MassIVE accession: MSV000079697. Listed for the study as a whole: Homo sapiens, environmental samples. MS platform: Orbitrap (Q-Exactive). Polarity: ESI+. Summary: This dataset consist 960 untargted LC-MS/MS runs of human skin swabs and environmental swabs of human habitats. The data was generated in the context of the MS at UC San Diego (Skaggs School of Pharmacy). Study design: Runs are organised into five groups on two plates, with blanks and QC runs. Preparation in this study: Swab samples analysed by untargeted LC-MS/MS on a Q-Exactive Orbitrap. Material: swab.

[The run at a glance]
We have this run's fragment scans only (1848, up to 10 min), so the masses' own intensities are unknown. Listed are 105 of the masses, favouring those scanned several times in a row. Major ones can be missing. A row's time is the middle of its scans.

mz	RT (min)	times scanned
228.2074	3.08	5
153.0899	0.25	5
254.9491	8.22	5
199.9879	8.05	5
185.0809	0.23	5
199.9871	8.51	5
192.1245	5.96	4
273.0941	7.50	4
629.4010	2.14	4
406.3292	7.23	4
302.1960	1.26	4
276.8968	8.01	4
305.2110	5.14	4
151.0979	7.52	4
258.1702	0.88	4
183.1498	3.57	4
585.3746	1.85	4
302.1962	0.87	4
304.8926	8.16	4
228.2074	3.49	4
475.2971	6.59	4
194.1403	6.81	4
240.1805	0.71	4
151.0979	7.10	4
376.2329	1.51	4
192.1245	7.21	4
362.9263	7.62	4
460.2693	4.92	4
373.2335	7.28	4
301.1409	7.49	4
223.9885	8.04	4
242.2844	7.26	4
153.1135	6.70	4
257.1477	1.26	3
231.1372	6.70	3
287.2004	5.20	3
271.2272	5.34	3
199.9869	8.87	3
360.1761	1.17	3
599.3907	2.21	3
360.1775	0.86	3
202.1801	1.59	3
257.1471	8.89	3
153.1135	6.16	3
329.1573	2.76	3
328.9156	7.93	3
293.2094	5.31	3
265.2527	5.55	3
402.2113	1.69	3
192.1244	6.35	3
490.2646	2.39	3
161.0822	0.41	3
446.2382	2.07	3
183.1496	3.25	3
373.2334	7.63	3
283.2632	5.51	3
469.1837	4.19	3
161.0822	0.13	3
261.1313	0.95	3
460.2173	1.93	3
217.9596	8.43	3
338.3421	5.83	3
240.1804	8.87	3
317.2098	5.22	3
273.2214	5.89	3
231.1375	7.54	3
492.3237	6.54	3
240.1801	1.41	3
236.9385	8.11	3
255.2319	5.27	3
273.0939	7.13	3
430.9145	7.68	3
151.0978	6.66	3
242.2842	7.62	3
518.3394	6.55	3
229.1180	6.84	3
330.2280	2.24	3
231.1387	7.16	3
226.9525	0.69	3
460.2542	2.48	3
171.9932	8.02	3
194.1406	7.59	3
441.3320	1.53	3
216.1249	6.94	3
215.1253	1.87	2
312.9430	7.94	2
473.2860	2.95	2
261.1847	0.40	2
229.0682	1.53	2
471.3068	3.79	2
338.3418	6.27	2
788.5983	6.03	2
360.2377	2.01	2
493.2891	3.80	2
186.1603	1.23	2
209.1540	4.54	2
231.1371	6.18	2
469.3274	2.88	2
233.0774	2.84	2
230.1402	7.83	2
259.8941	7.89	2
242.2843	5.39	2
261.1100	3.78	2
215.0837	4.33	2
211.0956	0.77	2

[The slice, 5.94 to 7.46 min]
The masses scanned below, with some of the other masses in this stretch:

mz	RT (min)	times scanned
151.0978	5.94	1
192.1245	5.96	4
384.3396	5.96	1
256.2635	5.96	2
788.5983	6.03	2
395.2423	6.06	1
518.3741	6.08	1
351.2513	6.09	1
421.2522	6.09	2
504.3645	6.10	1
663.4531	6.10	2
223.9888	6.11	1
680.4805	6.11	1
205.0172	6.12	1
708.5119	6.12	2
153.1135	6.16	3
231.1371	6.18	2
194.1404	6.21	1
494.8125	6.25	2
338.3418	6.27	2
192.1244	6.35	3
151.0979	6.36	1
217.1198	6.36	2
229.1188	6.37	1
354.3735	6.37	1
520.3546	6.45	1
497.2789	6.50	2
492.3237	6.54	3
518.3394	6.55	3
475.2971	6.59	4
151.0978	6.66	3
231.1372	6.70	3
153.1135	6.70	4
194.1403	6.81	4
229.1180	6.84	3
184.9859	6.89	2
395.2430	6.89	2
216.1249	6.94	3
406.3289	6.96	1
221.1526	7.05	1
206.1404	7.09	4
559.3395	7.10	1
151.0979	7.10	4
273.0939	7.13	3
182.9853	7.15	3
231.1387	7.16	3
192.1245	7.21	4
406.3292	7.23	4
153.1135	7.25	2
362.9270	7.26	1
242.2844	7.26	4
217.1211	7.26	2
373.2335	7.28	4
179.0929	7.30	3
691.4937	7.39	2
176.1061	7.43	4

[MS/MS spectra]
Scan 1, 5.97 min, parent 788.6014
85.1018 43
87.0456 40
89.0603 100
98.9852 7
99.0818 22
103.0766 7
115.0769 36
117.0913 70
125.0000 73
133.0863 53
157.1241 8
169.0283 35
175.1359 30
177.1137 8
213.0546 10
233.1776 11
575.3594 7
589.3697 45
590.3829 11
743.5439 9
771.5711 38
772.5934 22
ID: Tentative composition C40H84NO13+. What was isolated is the M+2 isotope of that ion. Confidence 0.76.

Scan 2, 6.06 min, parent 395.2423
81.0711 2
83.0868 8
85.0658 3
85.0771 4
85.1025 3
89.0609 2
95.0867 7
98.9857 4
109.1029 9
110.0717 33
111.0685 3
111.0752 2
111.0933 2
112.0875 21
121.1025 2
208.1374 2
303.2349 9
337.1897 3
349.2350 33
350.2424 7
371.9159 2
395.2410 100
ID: Tentative composition C20H36NaO6+. A better scan would help confirm this.

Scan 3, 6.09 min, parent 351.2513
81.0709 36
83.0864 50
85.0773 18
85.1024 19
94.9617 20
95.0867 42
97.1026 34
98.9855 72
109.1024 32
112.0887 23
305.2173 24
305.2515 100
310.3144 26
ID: Fragments with one fitting formula: 83.0864 C6H11+, 81.0709 C6H9+.

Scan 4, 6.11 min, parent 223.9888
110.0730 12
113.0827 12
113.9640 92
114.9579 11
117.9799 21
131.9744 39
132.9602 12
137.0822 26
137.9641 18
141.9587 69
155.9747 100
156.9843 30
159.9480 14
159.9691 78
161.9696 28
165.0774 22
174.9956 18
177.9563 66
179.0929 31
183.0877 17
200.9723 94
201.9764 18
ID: Reads as inorganic or metal-containing ion. Confidence 0.80.

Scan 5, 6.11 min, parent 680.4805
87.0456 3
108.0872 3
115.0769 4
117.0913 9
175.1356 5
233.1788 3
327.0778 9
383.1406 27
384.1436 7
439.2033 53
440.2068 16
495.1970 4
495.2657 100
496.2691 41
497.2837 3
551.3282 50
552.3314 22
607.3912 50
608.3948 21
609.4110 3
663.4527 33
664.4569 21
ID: Likely Tris(2,4-di-tert-butylphenyl)phosphate, CC(C)(C)c1ccc(OP(=O)(Oc2ccc(C(C)(C)C)cc2C(C)(C)C)Oc2ccc(C(C)(C)C)cc2C(C)(C)C)c(C(C)(C)C)c1 (C42H63O4P, [M+NH4]+). Confidence 0.85.
Possible structures for C42H63O4P [M+NH4]+ (probability):
- Tris(2,4-di-tert-butylphenyl)phosphate, CC(C)(C)c1ccc(OP(=O)(Oc2ccc(C(C)(C)C)cc2C(C)(C)C)Oc2ccc(C(C)(C)C)cc2C(C)(C)C)c(C(C)(C)C)c1: 85%
- something else: 15%
Fragment ions:
- m/z 327.0778 C18H16O4P+
- m/z 383.1406 C22H24O4P+
- m/z 439.2033 C26H32O4P+
- m/z 495.2657 C30H40O4P+
- m/z 551.3282 C34H48O4P+
- m/z 607.3912 C38H56O4P+ (loss of C4H11N)
- m/z 663.4527 C42H64O4P+ (loss of NH3)

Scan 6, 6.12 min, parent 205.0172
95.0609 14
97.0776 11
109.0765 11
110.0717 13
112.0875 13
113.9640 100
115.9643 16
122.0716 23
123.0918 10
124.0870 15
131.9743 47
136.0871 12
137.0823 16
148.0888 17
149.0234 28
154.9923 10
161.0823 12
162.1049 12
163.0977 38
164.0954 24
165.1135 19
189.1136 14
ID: Probably not a sample metabolite as such: iron adduct ion, FeC7H9N4+. A better scan would help confirm this. Confidence 0.83.

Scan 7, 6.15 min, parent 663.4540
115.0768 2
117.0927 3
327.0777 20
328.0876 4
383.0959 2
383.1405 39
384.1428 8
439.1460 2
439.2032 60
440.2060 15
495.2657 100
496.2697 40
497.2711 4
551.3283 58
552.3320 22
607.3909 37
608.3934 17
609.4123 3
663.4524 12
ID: Appears at about the same time as scan 5, and the two masses fit one molecule, C42H63O4P, as [M+NH4]+ there and [M+H]+ here. Tris(2,4-di-tert-butylphenyl)phosphate, C42H63O4P, [M+H]+, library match (level 2). SMILES CC(C)(C)c1ccc(OP(=O)(Oc2ccc(C(C)(C)C)cc2C(C)(C)C)Oc2ccc(C(C)(C)C)cc2C(C)(C)C)c(C(C)(C)C)c1 A positional isomer or stereoisomer could give the same spectrum.
Fragment ions:
- m/z 327.0777 C18H16O4P+
- m/z 383.1405 C22H24O4P+
- m/z 439.2032 C26H32O4P+
- m/z 495.2657 C30H40O4P+
- m/z 551.3283 C34H48O4P+
- m/z 607.3909 C38H56O4P+ (loss of C4H8)
- m/z 663.4524 C42H64O4P+ precursor

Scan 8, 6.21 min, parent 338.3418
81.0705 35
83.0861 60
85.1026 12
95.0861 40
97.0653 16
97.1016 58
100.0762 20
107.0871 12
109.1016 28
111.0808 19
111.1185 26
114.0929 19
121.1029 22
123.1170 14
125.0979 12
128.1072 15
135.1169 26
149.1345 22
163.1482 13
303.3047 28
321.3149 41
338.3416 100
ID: Likely formula C22H43NO ([M+H]+, ion C22H44NO+). Confidence 0.97.
Fragment ions:
- m/z 81.0705 C6H9+
- m/z 83.0861 C6H11+
- m/z 95.0861 C7H11+
- m/z 97.0653 C6H9O+
- m/z 97.1016 C7H13+
- m/z 100.0762 C5H10NO+
- m/z 109.1016 C8H13+
- m/z 111.0808 C7H11O+
- m/z 123.1170 C9H15+
- m/z 128.1072 C7H14NO+
- m/z 135.1169 C10H15+
- m/z 163.1482 C12H19+
- m/z 303.3047 C22H39+ (loss of H2O + NH3)
- m/z 321.3149 C22H41O+ (loss of NH3)
- m/z 338.3416 C22H44NO+ precursor

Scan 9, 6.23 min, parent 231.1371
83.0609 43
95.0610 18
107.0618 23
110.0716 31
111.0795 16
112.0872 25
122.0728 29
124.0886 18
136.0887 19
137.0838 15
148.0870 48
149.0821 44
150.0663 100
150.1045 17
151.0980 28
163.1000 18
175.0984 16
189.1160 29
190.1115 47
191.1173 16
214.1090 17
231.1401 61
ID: Fragments with one fitting formula: 148.0870 C8H10N3+, 112.0872 C5H10N3+, 110.0716 C5H8N3+, 95.0610 C5H7N2+, 83.0609 C4H7N2+.

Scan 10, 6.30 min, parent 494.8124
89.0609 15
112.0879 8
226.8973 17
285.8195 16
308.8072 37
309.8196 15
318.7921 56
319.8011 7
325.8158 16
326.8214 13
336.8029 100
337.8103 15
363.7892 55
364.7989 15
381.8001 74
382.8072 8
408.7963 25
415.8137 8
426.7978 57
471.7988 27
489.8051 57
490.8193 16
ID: Reads as inorganic or metal-containing ion. Confidence 0.80.

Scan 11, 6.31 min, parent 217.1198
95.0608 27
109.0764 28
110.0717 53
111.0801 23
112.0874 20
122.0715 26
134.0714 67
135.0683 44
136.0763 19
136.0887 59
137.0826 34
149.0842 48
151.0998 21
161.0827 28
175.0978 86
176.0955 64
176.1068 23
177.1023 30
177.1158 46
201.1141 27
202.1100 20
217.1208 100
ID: Tentative composition C10H13N6+. A better scan would help confirm this.

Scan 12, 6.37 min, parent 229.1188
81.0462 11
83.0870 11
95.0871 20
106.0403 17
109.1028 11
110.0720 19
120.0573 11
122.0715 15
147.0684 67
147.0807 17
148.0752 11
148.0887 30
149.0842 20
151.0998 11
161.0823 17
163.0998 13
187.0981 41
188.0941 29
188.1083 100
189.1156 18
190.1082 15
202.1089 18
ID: Tentative composition C11H13N6+. The call may need more than this one scan. Much of the strong signal is not assigned to this ion.

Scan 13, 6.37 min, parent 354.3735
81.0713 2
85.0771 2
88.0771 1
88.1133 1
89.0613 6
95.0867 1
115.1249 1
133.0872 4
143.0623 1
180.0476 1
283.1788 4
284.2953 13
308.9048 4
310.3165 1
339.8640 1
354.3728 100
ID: [M+H]+ of C23H47NO; probably amylamine-C18:0, CCCCCCCCCCCCCCCCCC(=O)NCCCCC or a near isomer.

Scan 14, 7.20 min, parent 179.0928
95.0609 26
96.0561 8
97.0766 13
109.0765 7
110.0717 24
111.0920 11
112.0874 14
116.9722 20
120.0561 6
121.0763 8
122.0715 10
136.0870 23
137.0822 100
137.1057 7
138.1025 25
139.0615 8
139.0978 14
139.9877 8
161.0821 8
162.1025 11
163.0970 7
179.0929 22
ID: Likely formula C8H10N4O ([M+H]+, ion C8H11N4O+). Confidence 0.83.
Fragment ions:
- m/z 95.0609 C5H7N2+ (loss of C3H4N2O)
- m/z 96.0561 C4H6N3+ (loss of C4H5NO)
- m/z 97.0766 C5H9N2+ (loss of C3H2N2O)
- m/z 109.0765 C6H9N2+ (loss of C2H2N2O)
- m/z 110.0717 C5H8N3+ (loss of C3H3NO)
- m/z 111.0920 C6H11N2+ (loss of C2N2O)
- m/z 112.0874 C5H10N3+ (loss of C3HNO)
- m/z 120.0561 C6H6N3+ (loss of C2H5NO)
- m/z 121.0763 C7H9N2+ (loss of CH2N2O)
- m/z 122.0715 C6H8N3+ (loss of C2H3NO)
- m/z 136.0870 C7H10N3+ (loss of HNCO)
- m/z 137.0822 C6H9N4+ (loss of C2H2O)
- m/z 139.0615 C5H7N4O+ (loss of C3H4)
- m/z 161.0821 C8H9N4+ (loss of H2O)
- m/z 179.0929 C8H11N4O+ precursor

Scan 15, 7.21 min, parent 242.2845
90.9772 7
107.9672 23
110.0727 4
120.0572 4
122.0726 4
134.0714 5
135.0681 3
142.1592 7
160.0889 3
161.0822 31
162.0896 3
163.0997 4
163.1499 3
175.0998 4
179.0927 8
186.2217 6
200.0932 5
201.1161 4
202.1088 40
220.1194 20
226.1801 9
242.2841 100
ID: Tentative composition C16H36N+. Much of the strong signal is not assigned to this ion.

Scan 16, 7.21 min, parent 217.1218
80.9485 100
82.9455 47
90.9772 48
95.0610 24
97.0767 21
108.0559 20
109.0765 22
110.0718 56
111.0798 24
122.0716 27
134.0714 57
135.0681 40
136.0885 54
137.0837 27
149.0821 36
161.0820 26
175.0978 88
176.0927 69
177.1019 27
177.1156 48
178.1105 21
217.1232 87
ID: Tentative composition C14H17O2+. Possibly formed in the source. Much of the strong signal is not assigned to this ion.

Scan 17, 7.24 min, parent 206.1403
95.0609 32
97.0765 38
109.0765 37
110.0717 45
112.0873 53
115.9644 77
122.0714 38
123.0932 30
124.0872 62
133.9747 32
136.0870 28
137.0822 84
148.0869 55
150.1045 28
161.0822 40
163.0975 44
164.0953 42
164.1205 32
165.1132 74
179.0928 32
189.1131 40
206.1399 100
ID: Tentative composition C10H16N5+. Confidence 0.68.
Fragment ions:
- m/z 95.0609 C5H7N2+
- m/z 97.0765 C5H9N2+
- m/z 109.0765 C6H9N2+ (loss of C4H7N3)
- m/z 110.0717 C5H8N3+ (loss of C5H8N2)
- m/z 112.0873 C5H10N3+ (loss of C5H6N2)
- m/z 122.0714 C6H8N3+ (loss of C4H8N2)
- m/z 124.0872 C6H10N3+ (loss of C4H6N2)
- m/z 136.0870 C7H10N3+ (loss of C3H6N2)
- m/z 137.0822 C6H9N4+ (loss of C4H7N)
- m/z 148.0869 C8H10N3+ (loss of C2H6N2)
- m/z 161.0822 C8H9N4+ (loss of C2H7N)
- m/z 163.0975 C8H11N4+ (loss of C2H5N)
- m/z 165.1132 C8H13N4+ (loss of C2H3N)
- m/z 189.1131 C10H13N4+ (loss of NH3)
- m/z 206.1399 C10H16N5+ precursor

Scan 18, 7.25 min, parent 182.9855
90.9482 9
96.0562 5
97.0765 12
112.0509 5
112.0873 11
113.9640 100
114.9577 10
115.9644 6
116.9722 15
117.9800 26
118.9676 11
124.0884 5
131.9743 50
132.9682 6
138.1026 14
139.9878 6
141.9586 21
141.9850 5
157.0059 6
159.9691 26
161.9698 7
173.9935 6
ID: Reads as inorganic or metal-containing ion. Confidence 0.80.

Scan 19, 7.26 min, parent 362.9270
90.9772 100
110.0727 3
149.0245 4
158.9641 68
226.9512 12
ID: Reads as salt cluster ion. Confidence 0.94.

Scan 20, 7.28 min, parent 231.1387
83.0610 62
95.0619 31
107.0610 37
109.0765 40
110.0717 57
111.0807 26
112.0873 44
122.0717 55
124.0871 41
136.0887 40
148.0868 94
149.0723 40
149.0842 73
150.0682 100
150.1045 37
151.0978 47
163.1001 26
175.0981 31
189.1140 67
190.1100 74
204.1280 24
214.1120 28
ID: Neutral losses: NH3 to 214.1120, HCN to 204.1280. Fragments with one fitting formula: 124.0871 C6H10N3+, 112.0873 C5H10N3+, 111.0807 C7H11O+, 110.0717 C5H8N3+, 109.0765 C6H9N2+, 83.0610 C4H7N2+.

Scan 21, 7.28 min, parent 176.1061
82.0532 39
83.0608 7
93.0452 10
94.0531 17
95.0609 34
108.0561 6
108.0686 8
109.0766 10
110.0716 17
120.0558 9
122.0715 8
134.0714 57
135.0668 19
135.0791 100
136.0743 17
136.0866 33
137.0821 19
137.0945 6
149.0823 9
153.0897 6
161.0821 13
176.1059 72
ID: Fragments with one fitting formula: 134.0714 C7H8N3+, 122.0715 C6H8N3+, 120.0558 C6H6N3+, 110.0716 C5H8N3+, 109.0766 C6H9N2+, 108.0561 C5H6N3+.

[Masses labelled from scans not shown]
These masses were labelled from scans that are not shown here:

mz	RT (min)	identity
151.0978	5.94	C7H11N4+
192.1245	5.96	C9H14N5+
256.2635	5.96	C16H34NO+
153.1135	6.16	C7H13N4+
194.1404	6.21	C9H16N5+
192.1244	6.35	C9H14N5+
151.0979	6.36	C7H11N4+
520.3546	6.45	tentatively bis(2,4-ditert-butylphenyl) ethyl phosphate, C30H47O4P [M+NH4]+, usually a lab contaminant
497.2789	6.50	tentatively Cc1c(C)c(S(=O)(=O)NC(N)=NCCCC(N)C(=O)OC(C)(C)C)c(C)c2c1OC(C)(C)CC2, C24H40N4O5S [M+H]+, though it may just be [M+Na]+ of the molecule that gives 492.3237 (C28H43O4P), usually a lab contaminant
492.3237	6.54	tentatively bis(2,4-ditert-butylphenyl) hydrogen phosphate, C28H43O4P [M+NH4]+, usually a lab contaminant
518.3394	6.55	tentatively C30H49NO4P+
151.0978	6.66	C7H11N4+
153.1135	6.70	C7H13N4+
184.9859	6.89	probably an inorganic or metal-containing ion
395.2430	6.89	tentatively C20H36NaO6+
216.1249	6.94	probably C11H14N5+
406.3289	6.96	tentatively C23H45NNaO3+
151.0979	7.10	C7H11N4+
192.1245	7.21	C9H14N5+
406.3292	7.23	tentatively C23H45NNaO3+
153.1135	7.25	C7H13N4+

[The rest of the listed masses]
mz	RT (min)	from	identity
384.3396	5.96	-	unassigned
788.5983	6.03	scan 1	perhaps an isotope peak of C40H84NO13+
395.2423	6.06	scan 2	tentatively C20H36NaO6+
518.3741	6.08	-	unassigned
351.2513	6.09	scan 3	unassigned
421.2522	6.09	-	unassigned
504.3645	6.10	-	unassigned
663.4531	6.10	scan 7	putatively Tris(2,4-di-tert-butylphenyl)phosphate, C42H63O4P [M+H]+, usually a lab contaminant
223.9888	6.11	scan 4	probably an inorganic or metal-containing ion
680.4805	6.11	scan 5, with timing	probably [M+NH4]+ of the molecule that gives 663.4531 (putatively Tris(2,4-di-tert-butylphenyl)phosphate), usually a lab contaminant
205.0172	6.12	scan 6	probably an iron adduct ion
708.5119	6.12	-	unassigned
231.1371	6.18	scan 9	unassigned
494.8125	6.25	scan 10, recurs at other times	probably an inorganic or metal-containing ion (perhaps background, or a peak's tail)
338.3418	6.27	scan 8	probably C22H43NO [M+H]+
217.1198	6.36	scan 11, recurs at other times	tentatively C10H13N6+ (perhaps background, or a peak's tail)
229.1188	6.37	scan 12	tentatively C11H13N6+ (the spectrum may be mixed)
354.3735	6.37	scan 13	likely amylamine-C18:0 or an isomer, C23H47NO [M+H]+
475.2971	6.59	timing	probably [M+H]+ of the molecule that gives 492.3237 (C28H43O4P), usually a lab contaminant
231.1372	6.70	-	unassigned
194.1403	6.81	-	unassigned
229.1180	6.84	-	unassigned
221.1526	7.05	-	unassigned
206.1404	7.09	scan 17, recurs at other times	tentatively C10H16N5+ (perhaps background, or a peak's tail)
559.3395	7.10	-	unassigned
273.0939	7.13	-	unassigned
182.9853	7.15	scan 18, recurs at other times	probably an inorganic or metal-containing ion (perhaps background, or a peak's tail)
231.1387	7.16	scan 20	unassigned
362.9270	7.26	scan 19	probably a salt cluster ion
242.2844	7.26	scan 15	tentatively C16H36N+ (the spectrum may be mixed)
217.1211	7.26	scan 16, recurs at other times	tentatively C14H17O2+ (the spectrum may be mixed) (perhaps background, or a peak's tail)
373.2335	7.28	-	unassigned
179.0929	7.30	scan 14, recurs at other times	probably C8H10N4O [M+H]+ (perhaps background, or a peak's tail)
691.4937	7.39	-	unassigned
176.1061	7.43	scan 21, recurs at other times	unassigned (perhaps background, or a peak's tail)

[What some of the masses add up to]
- At 6.10 min, 2 masses probably come from one molecule, putatively Tris(2,4-di-tert-butylphenyl)phosphate (C42H63O4P), usually a lab contaminant: 663.4531 [M+H]+ and 680.4805 [M+NH4]+.
- At 6.54 min, 2 masses probably come from one molecule, tentatively bis(2,4-ditert-butylphenyl) hydrogen phosphate (C28H43O4P), usually a lab contaminant: 492.3237 [M+NH4]+ and 475.2971 [M+H]+.